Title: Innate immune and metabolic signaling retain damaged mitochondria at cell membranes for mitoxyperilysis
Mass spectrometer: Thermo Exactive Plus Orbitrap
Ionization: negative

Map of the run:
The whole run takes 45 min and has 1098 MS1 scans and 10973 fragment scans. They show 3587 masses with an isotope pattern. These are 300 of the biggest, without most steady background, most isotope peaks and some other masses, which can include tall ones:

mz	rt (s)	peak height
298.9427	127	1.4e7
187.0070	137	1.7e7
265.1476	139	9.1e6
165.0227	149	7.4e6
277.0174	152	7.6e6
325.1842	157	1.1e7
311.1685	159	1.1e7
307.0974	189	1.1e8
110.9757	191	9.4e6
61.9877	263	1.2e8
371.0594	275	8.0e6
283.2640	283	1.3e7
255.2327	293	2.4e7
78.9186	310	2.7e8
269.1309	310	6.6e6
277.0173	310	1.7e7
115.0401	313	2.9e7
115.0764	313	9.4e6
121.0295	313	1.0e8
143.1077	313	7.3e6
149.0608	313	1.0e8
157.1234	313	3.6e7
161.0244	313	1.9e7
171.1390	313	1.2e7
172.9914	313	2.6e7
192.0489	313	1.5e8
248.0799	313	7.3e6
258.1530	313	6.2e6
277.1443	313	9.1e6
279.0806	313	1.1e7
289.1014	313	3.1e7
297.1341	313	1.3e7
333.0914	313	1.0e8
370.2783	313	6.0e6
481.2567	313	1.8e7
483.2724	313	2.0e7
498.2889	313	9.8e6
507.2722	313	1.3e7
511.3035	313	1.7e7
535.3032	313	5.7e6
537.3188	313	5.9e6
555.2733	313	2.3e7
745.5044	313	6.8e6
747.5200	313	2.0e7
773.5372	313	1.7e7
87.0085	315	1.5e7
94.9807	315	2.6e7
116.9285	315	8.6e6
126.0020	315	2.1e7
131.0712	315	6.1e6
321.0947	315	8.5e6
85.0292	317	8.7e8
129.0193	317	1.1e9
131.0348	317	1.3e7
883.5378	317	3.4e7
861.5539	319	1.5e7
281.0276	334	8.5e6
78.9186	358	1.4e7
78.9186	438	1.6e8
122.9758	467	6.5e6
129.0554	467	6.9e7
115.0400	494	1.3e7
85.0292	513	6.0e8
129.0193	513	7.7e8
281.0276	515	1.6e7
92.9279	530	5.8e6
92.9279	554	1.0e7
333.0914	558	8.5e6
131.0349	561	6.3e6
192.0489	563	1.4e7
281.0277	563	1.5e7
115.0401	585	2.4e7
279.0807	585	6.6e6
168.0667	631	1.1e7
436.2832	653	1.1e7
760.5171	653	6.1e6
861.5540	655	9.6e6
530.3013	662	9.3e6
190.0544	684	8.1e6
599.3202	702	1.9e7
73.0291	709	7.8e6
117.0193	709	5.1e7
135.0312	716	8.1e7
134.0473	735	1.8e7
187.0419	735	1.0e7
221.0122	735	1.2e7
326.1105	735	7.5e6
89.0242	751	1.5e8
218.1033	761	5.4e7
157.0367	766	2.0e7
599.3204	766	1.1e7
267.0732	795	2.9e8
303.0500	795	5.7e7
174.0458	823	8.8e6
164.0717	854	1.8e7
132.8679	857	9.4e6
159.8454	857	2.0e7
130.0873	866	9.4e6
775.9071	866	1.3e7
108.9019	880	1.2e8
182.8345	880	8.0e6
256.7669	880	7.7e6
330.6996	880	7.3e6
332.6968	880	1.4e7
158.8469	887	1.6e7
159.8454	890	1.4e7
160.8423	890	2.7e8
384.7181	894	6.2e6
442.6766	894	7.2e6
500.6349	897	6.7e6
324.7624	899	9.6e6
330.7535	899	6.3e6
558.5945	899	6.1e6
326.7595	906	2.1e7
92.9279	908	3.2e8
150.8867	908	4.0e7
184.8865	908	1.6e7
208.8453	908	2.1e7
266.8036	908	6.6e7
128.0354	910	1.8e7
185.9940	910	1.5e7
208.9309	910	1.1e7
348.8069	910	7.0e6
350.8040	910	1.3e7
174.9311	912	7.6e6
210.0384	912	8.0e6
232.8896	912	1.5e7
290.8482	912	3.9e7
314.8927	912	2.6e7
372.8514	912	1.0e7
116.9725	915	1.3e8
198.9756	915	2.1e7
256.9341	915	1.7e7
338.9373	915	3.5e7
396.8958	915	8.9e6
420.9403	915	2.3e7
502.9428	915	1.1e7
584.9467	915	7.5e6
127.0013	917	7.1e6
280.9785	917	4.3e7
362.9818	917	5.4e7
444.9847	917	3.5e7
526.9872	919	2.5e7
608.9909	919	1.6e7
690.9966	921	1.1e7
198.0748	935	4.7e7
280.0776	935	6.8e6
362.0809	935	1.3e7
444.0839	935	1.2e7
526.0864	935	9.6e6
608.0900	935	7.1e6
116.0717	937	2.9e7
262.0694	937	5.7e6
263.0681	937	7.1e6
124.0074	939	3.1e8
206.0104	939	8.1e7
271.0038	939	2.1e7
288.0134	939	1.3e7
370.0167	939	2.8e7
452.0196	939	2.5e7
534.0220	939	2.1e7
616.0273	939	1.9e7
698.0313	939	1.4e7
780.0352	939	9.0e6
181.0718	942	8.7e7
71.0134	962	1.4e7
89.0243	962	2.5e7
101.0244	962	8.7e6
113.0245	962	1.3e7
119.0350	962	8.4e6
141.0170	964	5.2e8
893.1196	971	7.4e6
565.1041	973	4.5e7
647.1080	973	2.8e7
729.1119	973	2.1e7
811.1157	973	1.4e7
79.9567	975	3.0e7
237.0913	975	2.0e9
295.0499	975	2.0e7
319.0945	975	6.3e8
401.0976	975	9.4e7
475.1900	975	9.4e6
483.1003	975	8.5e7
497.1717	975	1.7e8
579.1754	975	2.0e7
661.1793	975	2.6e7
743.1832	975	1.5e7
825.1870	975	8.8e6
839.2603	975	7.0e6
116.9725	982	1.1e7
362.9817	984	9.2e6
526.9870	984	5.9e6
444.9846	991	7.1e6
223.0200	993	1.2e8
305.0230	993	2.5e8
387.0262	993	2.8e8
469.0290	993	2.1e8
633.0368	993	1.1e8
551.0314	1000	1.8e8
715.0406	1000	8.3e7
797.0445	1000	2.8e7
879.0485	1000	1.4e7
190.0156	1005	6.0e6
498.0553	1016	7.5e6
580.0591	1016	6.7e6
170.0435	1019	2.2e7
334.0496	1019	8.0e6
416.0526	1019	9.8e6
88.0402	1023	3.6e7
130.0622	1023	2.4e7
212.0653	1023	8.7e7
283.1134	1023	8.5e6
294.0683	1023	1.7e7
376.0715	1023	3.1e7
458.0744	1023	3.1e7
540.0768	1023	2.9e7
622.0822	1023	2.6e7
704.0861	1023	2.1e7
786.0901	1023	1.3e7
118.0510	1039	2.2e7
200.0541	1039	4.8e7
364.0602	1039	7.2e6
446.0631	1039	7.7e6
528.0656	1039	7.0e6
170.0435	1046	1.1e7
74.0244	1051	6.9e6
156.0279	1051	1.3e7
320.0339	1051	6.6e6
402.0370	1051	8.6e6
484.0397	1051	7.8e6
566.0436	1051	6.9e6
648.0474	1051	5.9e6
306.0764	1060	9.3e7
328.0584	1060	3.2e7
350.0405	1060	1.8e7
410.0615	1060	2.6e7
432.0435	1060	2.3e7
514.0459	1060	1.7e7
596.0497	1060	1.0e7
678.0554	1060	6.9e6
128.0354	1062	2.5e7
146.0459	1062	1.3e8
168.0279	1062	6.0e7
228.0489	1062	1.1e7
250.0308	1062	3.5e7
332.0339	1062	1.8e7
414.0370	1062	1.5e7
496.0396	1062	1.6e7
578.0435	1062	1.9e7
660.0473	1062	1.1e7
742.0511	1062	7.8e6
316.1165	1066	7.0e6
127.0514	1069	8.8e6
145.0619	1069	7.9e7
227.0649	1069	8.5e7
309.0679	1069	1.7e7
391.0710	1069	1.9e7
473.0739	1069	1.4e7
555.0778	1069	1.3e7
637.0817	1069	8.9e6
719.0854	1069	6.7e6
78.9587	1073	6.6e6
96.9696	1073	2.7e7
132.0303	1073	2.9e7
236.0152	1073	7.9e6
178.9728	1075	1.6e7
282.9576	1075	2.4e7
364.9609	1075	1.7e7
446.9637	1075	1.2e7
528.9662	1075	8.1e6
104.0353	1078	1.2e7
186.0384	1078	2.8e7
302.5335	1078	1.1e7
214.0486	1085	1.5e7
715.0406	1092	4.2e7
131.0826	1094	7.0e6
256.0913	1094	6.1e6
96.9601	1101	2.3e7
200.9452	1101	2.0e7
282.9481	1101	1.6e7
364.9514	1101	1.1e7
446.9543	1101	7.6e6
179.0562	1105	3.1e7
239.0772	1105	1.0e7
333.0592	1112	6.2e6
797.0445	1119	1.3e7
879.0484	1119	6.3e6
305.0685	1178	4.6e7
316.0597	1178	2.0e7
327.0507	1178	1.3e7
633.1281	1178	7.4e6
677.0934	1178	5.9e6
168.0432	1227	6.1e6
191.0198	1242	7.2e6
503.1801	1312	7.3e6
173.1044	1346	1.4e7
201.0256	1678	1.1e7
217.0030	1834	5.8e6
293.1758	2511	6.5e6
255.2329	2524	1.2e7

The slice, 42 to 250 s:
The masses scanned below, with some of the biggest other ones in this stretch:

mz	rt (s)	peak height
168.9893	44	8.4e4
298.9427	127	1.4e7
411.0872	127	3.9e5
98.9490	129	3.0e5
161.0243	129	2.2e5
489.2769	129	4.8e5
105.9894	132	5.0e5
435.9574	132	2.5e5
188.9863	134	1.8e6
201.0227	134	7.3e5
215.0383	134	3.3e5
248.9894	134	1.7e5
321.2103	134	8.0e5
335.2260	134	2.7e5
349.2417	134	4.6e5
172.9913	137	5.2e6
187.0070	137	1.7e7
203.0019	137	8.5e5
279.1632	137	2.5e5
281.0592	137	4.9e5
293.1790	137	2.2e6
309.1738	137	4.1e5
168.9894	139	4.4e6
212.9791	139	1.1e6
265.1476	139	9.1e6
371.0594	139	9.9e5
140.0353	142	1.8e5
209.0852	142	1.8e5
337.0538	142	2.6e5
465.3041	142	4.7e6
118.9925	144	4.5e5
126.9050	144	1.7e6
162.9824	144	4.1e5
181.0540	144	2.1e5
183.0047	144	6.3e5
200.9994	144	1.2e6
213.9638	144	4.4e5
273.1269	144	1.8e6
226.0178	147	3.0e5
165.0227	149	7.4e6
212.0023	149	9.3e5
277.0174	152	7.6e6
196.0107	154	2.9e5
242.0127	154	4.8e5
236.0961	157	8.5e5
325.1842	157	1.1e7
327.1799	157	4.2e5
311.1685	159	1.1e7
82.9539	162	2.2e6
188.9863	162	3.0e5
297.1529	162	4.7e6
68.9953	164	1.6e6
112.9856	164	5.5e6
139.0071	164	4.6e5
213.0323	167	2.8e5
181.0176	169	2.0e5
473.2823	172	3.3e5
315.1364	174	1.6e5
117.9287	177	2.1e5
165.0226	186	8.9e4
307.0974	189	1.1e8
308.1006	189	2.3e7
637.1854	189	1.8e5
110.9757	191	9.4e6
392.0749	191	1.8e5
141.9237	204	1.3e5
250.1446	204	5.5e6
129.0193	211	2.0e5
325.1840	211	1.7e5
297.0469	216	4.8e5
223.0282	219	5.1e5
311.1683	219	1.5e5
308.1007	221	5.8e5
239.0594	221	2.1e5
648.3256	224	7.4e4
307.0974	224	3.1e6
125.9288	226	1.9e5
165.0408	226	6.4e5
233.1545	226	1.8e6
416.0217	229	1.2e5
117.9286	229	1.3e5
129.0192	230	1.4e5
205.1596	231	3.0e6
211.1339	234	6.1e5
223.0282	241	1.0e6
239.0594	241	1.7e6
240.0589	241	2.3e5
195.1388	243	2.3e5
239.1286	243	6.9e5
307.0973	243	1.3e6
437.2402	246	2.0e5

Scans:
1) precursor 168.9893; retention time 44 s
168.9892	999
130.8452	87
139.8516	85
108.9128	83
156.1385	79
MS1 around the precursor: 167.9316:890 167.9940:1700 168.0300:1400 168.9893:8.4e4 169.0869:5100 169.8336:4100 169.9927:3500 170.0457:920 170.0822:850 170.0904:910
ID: Reads as inorganic or metal-containing ion. Confidence 0.65.

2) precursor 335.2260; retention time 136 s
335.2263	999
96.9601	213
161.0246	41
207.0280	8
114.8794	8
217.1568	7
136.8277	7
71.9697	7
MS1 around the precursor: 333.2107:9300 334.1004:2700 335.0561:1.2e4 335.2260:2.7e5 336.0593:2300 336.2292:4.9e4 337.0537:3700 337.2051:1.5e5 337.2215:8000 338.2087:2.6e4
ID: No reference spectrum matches. Tentative formulas, best first: C17H35O4S- 0.82. Top candidate: [M-H]- of C17H36O4S.

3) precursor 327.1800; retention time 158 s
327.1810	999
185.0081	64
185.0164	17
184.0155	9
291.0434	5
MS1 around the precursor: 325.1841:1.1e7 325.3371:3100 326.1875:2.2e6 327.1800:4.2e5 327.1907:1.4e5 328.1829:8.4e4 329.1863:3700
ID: Best ion formula, uncertain: C18H29O3S-. The selected precursor is its M+2 isotope peak.

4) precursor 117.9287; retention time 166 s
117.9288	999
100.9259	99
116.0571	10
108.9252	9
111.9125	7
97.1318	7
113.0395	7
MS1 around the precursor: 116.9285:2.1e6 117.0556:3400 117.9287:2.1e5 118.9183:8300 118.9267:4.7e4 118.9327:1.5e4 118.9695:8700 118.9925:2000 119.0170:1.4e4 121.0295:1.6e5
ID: Reads as inorganic or metal-containing ion. Confidence 0.65.

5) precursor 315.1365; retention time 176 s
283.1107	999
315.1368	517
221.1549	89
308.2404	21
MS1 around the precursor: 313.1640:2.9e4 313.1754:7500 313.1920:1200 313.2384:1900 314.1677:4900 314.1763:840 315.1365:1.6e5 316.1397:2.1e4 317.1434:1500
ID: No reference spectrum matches. Tentative formulas, best first: C15H24O5P- 0.87. Top candidate: [M-H]- of C15H25O5P. Assuming C15H24O5P-: fragments: 283.1107 C14H20O4P-, 221.1549 C14H21O2-. Neutral losses: CH4O to 283.1107.

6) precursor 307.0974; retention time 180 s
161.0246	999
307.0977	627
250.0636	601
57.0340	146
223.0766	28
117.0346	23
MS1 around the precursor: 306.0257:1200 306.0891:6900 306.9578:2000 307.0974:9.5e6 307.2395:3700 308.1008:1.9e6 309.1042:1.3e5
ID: Likely formula C19H16O4 ([M-H]-, ion C19H15O4-). Confidence 1.00.
Annotated peaks:
- 57.0340 C3H5O-
- 161.0246 C9H5O3-
- 250.0636 C16H10O3-•
- 307.0977 C19H15O4- (precursor)

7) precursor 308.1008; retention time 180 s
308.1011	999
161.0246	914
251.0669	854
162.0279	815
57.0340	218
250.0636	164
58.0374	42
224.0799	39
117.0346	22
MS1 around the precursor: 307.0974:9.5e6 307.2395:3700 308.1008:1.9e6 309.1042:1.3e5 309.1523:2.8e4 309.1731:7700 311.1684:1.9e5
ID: The ion is C19H15O4-. The selected precursor is its M+1 isotope peak.

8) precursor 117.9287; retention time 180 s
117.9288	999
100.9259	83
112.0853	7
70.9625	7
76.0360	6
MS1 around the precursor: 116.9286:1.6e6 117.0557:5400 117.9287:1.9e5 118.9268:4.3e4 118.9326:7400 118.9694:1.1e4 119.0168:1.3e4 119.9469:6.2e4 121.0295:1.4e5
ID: Reads as inorganic or metal-containing ion. Confidence 0.65.

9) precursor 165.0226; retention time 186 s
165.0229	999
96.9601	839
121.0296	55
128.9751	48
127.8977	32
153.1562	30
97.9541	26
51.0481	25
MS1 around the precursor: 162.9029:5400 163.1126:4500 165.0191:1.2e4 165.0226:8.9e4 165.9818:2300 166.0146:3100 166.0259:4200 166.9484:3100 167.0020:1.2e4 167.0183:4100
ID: The ion is C5H9O4S-. Confidence 0.98.
Annotated peaks:
- 96.9601 HO4S- loss of C5H8
- 165.0229 C5H9O4S- (precursor)

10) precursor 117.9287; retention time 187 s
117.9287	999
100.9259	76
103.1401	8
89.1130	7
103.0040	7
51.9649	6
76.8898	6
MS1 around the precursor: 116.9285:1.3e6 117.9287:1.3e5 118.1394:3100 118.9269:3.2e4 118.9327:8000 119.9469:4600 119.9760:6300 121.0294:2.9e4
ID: Reads as inorganic or metal-containing ion. Confidence 0.65.

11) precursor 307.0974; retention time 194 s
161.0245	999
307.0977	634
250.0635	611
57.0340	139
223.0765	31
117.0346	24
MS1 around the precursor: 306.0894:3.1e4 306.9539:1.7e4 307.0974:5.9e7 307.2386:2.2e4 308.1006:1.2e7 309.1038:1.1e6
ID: The ion is C19H15O4-. Confidence 1.00. Likely class: Coumarins and derivatives.
Annotated peaks:
- 57.0340 C3H5O-
- 161.0245 C9H5O3-
- 250.0635 C16H10O3-•
- 307.0977 C19H15O4- (precursor)

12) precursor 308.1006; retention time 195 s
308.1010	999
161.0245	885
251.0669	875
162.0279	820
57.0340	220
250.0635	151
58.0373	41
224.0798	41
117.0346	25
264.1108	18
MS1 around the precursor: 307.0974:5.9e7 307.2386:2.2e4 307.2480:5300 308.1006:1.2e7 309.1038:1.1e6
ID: The ion is C19H15O4-. The selected precursor is its M+1 isotope peak.

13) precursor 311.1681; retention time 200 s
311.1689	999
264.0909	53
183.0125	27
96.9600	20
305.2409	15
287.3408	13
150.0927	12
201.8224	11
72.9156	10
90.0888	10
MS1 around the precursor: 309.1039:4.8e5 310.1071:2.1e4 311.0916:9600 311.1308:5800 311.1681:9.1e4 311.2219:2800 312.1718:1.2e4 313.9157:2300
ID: The ion is C17H27O3S-. A better scan would help confirm this.

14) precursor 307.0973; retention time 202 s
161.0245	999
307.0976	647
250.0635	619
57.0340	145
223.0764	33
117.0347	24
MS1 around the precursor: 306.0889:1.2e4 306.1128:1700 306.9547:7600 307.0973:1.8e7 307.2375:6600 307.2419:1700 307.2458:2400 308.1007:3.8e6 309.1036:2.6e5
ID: Likely formula C19H16O4 ([M-H]-, ion C19H15O4-). Confidence 1.00.
Annotated peaks:
- 57.0340 C3H5O-
- 161.0245 C9H5O3-
- 250.0635 C16H10O3-•
- 307.0976 C19H15O4- (precursor)

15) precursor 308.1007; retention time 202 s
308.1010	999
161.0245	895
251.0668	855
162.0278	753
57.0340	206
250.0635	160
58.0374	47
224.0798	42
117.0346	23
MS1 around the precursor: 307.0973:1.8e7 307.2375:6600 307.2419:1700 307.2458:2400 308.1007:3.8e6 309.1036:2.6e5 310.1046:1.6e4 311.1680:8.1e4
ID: The ion is C19H15O4-. The selected precursor is its M+1 isotope peak.

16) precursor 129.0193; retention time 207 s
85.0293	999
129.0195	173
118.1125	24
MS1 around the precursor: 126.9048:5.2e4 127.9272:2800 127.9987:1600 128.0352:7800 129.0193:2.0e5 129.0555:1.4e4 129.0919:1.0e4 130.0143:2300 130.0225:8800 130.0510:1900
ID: Likely formula C5H6O4 ([M-H]-, ion C5H5O4-). A better scan would help confirm this. Confidence 0.88.
Annotated peaks:
- 85.0293 C4H5O2- loss of CO2
- 129.0195 C5H5O4- (precursor)

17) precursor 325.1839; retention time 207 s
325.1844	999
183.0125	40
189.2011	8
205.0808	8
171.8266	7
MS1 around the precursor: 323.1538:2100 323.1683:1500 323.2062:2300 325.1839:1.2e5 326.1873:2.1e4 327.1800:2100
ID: Best ion formula, uncertain: C18H29O3S-. Confidence 0.52.
Annotated peaks:
- 183.0125 C8H7O3S-
- 325.1844 C18H29O3S- (precursor)

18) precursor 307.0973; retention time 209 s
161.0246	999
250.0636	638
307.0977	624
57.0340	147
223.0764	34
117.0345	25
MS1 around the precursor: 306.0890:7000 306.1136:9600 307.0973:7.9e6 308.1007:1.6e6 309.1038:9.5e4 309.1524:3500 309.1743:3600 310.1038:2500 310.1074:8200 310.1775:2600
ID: Likely formula C19H16O4 ([M-H]-, ion C19H15O4-). Confidence 1.00.
Annotated peaks:
- 57.0340 C3H5O-
- 161.0246 C9H5O3-
- 250.0636 C16H10O3-•
- 307.0977 C19H15O4- (precursor)

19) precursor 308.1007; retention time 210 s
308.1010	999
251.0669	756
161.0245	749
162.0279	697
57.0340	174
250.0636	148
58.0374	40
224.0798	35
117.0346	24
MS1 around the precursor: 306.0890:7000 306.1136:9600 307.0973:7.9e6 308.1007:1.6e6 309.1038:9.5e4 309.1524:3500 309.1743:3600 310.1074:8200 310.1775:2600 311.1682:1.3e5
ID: The ion is C19H15O4-. The selected precursor is its M+1 isotope peak.

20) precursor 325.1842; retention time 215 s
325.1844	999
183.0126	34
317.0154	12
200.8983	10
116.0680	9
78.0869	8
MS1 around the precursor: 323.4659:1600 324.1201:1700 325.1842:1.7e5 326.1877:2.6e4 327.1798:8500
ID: Best ion formula, uncertain: C18H29O3S-.

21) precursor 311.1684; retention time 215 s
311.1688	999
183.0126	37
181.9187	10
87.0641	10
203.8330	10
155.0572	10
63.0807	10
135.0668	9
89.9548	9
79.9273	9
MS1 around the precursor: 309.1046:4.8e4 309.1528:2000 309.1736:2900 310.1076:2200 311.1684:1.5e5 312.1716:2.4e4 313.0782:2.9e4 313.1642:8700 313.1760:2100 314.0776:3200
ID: [M-H]- of C17H28O3S; probably C11-LAS, CCCCCCC(CCCC)c1ccc(S(=O)(=O)O)cc1 or a near isomer.

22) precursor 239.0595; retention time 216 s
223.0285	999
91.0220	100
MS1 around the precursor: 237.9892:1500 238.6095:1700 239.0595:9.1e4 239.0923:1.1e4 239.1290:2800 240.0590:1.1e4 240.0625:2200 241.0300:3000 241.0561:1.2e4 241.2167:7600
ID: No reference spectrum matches. Tentative formulas, best first: C8H15O6S- 0.57; C11H12ClN2O2- 0.16. Top candidate: [M-H]- of C8H16O6S. Assuming C8H15O6S-: assigned ions: 223.0285 C7H11O6S-, 91.0220 C3H7OS-.

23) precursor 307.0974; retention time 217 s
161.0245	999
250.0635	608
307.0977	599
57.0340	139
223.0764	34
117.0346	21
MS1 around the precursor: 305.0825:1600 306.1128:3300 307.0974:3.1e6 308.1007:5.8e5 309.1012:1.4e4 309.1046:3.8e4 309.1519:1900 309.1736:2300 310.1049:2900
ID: Likely formula C19H16O4 ([M-H]-, ion C19H15O4-). Confidence 1.00. Likely class: Coumarins and derivatives.
Annotated peaks:
- 57.0340 C3H5O-
- 161.0245 C9H5O3-
- 250.0635 C16H10O3-•
- 307.0977 C19H15O4- (precursor)

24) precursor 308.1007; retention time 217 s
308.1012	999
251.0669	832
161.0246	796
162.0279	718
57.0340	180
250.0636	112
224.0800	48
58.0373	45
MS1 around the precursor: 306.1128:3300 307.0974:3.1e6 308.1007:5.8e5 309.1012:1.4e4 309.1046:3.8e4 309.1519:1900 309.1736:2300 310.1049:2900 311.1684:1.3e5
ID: The ion is C19H15O4-. The selected precursor is its M+1 isotope peak.

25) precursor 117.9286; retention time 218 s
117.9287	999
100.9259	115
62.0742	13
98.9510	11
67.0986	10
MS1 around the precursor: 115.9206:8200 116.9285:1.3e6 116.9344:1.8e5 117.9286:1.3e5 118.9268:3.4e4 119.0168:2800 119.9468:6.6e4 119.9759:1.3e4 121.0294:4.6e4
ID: Reads as inorganic or metal-containing ion. Confidence 0.65.

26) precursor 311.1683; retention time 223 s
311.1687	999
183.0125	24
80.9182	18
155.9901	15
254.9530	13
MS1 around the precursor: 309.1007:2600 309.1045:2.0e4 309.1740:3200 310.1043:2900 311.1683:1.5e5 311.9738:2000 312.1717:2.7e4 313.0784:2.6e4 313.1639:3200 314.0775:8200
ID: [M-H]- of C17H28O3S; probably C11-LAS, CCCCCCC(CCCC)c1ccc(S(=O)(=O)O)cc1 or a near isomer.

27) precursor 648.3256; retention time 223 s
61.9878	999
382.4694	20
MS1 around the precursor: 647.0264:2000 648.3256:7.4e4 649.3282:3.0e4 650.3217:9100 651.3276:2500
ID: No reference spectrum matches. Tentative formulas, best first: C30H50NO14- 0.27.

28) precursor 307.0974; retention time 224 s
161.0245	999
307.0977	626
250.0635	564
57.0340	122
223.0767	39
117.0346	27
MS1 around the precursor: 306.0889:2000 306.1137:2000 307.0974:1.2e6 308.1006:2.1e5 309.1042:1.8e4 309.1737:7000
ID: Likely formula C19H16O4 ([M-H]-, ion C19H15O4-). Confidence 1.00. Likely class: Coumarins and derivatives.
Annotated peaks:
- 57.0340 C3H5O-
- 161.0245 C9H5O3-
- 250.0635 C16H10O3-•
- 307.0977 C19H15O4- (precursor)

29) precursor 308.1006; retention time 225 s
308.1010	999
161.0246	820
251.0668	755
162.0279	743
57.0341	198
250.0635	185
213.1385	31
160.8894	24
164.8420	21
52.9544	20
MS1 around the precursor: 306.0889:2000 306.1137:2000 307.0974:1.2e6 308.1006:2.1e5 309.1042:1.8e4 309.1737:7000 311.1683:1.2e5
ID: The ion is C19H15O4-. The selected precursor is its M+1 isotope peak.

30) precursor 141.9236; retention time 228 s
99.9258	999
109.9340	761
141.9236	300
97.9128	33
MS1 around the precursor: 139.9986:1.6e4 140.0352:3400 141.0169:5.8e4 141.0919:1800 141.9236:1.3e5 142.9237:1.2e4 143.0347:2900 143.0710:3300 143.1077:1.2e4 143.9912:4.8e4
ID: Reads as inorganic or metal-containing ion. A better scan would help confirm this. Confidence 0.78.

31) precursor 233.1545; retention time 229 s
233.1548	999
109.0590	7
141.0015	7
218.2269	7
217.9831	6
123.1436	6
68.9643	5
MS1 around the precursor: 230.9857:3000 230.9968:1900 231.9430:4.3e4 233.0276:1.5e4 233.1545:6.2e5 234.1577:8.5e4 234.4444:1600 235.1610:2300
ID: Best ion formula, uncertain: C15H21O2-.

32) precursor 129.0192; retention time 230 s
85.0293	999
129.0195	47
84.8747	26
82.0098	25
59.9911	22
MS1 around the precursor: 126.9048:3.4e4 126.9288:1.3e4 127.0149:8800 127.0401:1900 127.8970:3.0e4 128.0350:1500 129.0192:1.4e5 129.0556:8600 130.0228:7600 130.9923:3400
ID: Likely formula C5H6O4 ([M-H]-, ion C5H5O4-). Confidence 0.93.
Annotated peaks:
- 85.0293 C4H5O2- loss of CO2
- 129.0195 C5H5O4- (precursor)

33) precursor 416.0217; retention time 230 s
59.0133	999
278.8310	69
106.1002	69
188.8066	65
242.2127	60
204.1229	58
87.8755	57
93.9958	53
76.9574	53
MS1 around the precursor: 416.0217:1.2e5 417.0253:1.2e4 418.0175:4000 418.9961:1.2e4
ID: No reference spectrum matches. Tentative formulas, best first: C13H10N3O13- 0.12. Fragments with one fitting formula: 59.0133 C2H3O2-.

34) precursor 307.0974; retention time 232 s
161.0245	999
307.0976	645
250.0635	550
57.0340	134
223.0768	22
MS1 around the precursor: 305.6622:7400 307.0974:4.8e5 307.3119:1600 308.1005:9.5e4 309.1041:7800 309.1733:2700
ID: Likely formula C19H16O4 ([M-H]-, ion C19H15O4-). Confidence 1.00.
Annotated peaks:
- 57.0340 C3H5O-
- 161.0245 C9H5O3-
- 250.0635 C16H10O3-•
- 307.0976 C19H15O4- (precursor)

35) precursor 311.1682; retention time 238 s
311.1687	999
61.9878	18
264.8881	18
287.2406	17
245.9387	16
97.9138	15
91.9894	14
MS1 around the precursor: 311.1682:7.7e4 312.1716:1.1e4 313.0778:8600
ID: Best ion formula, uncertain: C17H27O3S-. A better scan would help confirm this.

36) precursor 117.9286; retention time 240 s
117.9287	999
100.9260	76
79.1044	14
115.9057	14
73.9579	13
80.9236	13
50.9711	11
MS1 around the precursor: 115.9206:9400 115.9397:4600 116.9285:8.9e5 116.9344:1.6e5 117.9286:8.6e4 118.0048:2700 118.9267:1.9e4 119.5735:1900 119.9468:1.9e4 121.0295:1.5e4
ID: Reads as inorganic or metal-containing ion. Confidence 0.65.

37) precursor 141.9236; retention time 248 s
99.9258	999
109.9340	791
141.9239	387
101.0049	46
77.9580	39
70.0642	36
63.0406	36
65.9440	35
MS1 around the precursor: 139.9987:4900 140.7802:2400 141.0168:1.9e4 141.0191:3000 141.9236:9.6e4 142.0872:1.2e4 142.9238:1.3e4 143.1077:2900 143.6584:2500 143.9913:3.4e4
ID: Reads as inorganic or metal-containing ion. Confidence 0.65.

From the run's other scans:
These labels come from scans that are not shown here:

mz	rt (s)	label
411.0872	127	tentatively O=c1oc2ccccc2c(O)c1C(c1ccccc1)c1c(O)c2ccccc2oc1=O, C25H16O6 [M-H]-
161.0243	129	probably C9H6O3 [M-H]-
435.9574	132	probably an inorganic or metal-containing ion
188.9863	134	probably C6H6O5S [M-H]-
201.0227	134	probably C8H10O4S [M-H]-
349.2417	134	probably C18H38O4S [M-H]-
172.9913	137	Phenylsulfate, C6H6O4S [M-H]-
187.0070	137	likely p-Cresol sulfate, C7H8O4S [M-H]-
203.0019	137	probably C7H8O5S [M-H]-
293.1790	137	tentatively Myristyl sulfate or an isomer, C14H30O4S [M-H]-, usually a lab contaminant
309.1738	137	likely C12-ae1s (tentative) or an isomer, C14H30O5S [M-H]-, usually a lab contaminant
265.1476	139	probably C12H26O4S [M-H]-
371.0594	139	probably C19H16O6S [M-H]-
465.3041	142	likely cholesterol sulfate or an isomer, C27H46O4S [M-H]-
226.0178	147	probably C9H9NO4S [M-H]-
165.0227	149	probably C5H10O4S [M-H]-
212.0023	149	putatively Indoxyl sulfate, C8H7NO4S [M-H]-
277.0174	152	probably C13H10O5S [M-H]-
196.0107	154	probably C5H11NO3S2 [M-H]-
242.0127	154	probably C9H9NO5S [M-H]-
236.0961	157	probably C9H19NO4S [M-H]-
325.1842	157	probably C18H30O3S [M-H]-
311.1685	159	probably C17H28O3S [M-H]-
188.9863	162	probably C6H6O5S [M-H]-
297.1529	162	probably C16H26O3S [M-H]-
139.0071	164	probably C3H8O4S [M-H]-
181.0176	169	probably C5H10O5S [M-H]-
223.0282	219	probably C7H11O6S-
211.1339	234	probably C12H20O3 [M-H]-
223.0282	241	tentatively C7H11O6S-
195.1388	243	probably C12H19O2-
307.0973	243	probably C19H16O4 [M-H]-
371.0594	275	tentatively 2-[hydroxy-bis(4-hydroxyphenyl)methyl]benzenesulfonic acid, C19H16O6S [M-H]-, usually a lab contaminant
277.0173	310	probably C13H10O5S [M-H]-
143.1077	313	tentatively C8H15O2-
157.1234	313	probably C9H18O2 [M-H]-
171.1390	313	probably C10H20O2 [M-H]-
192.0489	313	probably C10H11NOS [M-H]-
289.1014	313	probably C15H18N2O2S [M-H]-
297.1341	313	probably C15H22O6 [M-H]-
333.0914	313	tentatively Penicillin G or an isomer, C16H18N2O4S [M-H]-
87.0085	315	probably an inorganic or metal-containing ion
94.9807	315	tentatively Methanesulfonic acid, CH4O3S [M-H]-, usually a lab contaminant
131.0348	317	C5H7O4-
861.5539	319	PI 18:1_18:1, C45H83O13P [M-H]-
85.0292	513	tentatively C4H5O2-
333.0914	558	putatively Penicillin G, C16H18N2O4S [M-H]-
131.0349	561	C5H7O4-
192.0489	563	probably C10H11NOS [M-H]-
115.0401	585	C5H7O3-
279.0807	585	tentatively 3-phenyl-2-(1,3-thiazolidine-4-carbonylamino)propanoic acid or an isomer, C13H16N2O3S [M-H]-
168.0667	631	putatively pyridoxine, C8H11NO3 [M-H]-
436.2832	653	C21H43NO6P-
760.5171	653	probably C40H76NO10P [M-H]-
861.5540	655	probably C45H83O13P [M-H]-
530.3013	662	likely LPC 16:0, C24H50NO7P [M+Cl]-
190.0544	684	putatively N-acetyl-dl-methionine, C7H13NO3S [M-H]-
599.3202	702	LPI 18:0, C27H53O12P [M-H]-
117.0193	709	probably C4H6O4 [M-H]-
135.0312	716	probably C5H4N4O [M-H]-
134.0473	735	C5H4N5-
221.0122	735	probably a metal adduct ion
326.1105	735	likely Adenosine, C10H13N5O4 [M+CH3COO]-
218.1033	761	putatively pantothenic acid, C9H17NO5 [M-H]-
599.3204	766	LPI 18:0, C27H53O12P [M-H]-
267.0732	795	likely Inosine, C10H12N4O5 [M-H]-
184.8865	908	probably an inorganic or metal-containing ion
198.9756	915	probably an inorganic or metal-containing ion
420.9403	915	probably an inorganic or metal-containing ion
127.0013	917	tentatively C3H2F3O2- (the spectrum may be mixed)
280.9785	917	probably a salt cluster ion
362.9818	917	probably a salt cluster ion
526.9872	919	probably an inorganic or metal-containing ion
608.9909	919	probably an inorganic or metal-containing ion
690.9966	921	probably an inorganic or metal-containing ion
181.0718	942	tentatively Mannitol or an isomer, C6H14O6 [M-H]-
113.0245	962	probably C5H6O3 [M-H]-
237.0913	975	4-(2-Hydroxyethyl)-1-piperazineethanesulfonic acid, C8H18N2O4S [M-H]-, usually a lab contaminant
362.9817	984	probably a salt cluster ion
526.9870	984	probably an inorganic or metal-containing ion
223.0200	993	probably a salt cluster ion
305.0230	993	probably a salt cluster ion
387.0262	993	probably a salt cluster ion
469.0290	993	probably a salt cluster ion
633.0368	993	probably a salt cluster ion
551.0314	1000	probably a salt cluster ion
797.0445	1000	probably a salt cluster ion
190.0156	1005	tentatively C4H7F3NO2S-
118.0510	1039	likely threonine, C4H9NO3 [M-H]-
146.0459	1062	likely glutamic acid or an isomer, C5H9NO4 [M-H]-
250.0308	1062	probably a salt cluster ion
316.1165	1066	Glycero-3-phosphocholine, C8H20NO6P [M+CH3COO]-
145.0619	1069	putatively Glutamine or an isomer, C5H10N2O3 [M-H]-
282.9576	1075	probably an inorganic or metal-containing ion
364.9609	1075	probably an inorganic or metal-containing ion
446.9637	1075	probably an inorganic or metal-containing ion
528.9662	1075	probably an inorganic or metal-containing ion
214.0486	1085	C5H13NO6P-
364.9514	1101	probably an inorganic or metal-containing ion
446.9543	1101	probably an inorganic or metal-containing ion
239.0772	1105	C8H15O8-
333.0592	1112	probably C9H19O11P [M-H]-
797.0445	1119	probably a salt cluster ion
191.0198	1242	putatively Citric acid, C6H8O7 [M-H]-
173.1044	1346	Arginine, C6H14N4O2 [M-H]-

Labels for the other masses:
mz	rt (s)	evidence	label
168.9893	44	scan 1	probably an inorganic or metal-containing ion
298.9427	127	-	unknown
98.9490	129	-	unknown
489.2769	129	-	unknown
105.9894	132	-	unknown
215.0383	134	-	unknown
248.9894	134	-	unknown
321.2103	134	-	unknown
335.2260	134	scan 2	unknown
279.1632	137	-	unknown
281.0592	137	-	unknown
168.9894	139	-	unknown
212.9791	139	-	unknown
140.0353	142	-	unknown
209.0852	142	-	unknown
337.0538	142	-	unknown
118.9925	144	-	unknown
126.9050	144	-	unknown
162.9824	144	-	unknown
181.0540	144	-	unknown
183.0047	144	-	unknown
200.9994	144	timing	probably [M+Cl]- of the molecule that gives 165.0227 (C5H10O4S)
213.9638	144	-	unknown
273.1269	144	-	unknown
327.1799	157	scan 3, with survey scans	probably an isotope peak of 325.1842
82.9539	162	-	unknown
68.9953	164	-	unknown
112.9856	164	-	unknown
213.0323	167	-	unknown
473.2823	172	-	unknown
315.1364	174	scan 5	unknown
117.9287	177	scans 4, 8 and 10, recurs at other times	probably an inorganic or metal-containing ion (perhaps background, or a peak's tail)
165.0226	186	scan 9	C5H9O4S-
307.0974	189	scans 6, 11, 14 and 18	probably C19H16O4 [M-H]-
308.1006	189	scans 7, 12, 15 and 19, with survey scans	probably an isotope peak of 307.0974
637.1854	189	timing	probably [2M+Na-2H]- of the molecule that gives 307.0974 (C19H16O4)
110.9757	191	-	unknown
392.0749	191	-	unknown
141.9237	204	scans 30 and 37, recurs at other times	probably an inorganic or metal-containing ion (perhaps background, or a peak's tail)
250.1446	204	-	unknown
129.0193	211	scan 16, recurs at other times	probably C5H6O4 [M-H]- (perhaps background, or a peak's tail)
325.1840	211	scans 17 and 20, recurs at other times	tentatively C18H29O3S- (perhaps background, or a peak's tail)
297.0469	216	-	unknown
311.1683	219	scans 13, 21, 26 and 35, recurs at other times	likely C11-LAS or an isomer, C17H28O3S [M-H]-, usually a lab contaminant (perhaps background, or a peak's tail)
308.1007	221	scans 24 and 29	perhaps an isotope peak of C19H15O4-
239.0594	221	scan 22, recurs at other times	unknown (perhaps background, or a peak's tail)
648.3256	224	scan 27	unknown
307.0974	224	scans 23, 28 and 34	probably C19H16O4 [M-H]-
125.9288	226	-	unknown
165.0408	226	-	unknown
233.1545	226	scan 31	tentatively C15H21O2-
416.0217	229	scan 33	unknown
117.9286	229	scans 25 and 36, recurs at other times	probably an inorganic or metal-containing ion (perhaps background, or a peak's tail)
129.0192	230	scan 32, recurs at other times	probably C5H6O4 [M-H]- (perhaps background, or a peak's tail)
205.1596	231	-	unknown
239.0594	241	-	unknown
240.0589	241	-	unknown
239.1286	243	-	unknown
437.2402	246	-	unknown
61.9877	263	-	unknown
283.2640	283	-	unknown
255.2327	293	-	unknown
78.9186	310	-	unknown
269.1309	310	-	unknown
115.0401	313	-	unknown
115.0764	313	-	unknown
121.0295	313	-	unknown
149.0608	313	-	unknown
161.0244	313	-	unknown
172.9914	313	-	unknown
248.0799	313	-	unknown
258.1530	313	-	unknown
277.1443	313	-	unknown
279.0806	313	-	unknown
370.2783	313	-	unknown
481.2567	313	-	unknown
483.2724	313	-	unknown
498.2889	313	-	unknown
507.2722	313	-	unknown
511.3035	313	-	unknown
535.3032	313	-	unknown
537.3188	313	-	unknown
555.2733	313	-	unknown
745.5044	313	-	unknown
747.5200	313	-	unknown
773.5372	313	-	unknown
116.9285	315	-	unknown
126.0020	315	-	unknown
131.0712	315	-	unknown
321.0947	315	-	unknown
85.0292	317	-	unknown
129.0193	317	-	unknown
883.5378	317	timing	probably [M+Na-2H]- of the molecule that gives 861.5539 (PI 18:1_18:1)
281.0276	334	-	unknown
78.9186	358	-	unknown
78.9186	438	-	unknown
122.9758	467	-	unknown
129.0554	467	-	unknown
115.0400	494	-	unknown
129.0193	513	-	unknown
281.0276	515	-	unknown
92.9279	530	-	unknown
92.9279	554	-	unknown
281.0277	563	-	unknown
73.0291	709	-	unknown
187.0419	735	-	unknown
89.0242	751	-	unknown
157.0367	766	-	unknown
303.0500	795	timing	probably [M+Cl]- of the molecule that gives 267.0732 (likely Inosine)
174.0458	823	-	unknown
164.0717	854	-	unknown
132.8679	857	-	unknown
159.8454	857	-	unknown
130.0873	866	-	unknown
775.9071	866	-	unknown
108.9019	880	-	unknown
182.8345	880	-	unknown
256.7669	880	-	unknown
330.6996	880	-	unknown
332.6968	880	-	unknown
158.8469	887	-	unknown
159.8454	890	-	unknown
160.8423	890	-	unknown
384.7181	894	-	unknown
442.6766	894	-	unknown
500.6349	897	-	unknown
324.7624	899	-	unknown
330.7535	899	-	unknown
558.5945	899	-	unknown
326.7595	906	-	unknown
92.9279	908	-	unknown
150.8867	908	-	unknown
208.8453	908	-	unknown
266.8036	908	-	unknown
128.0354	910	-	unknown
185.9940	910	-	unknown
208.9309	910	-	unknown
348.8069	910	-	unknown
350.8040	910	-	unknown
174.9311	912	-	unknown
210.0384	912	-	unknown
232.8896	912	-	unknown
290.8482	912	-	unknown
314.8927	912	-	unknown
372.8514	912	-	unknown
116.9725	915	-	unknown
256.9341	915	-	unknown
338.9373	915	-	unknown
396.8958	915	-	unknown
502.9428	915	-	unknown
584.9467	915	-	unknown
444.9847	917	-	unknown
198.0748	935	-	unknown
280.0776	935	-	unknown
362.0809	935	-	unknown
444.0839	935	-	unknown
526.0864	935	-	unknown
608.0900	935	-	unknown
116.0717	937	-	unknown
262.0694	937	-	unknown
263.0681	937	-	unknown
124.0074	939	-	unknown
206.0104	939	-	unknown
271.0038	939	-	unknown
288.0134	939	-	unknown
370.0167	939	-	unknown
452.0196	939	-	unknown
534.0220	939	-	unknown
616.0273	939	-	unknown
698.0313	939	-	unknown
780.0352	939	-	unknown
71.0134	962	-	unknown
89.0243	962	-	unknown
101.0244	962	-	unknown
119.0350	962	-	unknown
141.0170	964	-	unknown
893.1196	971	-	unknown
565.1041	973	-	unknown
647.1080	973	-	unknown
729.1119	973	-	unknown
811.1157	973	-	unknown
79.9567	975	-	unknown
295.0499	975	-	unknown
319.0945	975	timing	probably [M-H+CH3COONa]- of the molecule that gives 237.0913 (C8H18N2O4S), usually a lab contaminant
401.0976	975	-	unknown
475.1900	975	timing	probably [2M-H]- of the molecule that gives 237.0913 (C8H18N2O4S), usually a lab contaminant
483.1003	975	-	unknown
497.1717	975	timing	probably [2M+Na-2H]- of the molecule that gives 237.0913 (C8H18N2O4S), usually a lab contaminant
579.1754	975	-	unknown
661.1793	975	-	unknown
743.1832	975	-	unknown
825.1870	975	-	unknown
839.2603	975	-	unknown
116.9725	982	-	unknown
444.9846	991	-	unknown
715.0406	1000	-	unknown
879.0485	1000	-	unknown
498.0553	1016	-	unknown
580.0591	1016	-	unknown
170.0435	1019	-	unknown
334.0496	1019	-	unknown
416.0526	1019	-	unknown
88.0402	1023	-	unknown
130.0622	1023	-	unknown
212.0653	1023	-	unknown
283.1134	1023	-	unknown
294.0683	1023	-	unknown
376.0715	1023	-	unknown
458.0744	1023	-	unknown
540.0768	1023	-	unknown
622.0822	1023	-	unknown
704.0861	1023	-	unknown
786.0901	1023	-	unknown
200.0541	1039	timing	probably [M-H+CH3COONa]- of the molecule that gives 118.0510 (likely threonine)
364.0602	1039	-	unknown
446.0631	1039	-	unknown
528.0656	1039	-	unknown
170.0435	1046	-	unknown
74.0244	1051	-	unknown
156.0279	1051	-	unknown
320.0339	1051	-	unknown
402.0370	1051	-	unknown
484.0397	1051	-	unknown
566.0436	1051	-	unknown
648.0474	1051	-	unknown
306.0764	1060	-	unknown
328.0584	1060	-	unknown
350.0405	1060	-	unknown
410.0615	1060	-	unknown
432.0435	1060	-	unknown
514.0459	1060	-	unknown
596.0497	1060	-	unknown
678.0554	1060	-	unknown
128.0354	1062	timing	probably [M-H-H2O]- of the molecule that gives 146.0459 (likely glutamic acid or an isomer)
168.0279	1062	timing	probably [M+Na-2H]- of the molecule that gives 146.0459 (likely glutamic acid or an isomer)
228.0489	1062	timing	probably [M-H+CH3COONa]- of the molecule that gives 146.0459 (likely glutamic acid or an isomer)
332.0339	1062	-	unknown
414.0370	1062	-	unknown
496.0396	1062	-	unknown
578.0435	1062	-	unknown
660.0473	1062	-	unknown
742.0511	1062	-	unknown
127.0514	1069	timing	probably [M-H-H2O]- of the molecule that gives 145.0619 (putatively Glutamine or an isomer)
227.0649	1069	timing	probably [M-H+CH3COONa]- of the molecule that gives 145.0619 (putatively Glutamine or an isomer)
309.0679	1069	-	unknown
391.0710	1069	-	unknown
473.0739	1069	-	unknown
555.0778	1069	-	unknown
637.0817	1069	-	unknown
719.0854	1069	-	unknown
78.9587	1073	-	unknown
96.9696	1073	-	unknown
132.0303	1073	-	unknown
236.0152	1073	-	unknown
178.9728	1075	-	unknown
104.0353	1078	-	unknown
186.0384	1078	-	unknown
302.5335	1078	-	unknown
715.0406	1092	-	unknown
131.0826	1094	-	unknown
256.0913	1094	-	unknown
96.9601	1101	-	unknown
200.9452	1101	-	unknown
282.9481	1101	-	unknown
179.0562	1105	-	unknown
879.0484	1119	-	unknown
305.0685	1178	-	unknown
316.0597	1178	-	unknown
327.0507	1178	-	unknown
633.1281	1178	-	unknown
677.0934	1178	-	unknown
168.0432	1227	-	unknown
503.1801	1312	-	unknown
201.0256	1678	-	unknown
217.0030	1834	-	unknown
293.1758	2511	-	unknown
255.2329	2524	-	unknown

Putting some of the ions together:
- At 149 s, 2 masses probably come from one molecule, C5H10O4S: 165.0227 [M-H]- and 200.9994 [M+Cl]-.
- At 189 s, 2 masses probably come from one molecule, C19H16O4: 307.0974 [M-H]- and 637.1854 [2M+Na-2H]-.
- At 319 s, 2 masses probably come from one molecule, PI 18:1_18:1 (C45H83O13P): 861.5539 [M-H]- and 883.5378 [M+Na-2H]-.
- At 795 s, 2 masses probably come from one molecule, likely Inosine (C10H12N4O5): 267.0732 [M-H]- and 303.0500 [M+Cl]-.
- At 975 s, 4 masses probably come from one molecule, 4-(2-Hydroxyethyl)-1-piperazineethanesulfonic acid (C8H18N2O4S), usually a lab contaminant: 237.0913 [M-H]-, 319.0945 [M-H+CH3COONa]-, 475.1900 [2M-H]- and 497.1717 [2M+Na-2H]-.
- At 1039 s, 2 masses probably come from one molecule, likely threonine (C4H9NO3): 118.0510 [M-H]- and 200.0541 [M-H+CH3COONa]-.
- At 1062 s, 4 masses probably come from one molecule, likely glutamic acid or an isomer (C5H9NO4): 146.0459 [M-H]-, 168.0279 [M+Na-2H]-, 228.0489 [M-H+CH3COONa]- and 128.0354 [M-H-H2O]-.
- At 1069 s, 3 masses probably come from one molecule, putatively Glutamine or an isomer (C5H10N2O3): 145.0619 [M-H]-, 227.0649 [M-H+CH3COONa]- and 127.0514 [M-H-H2O]-.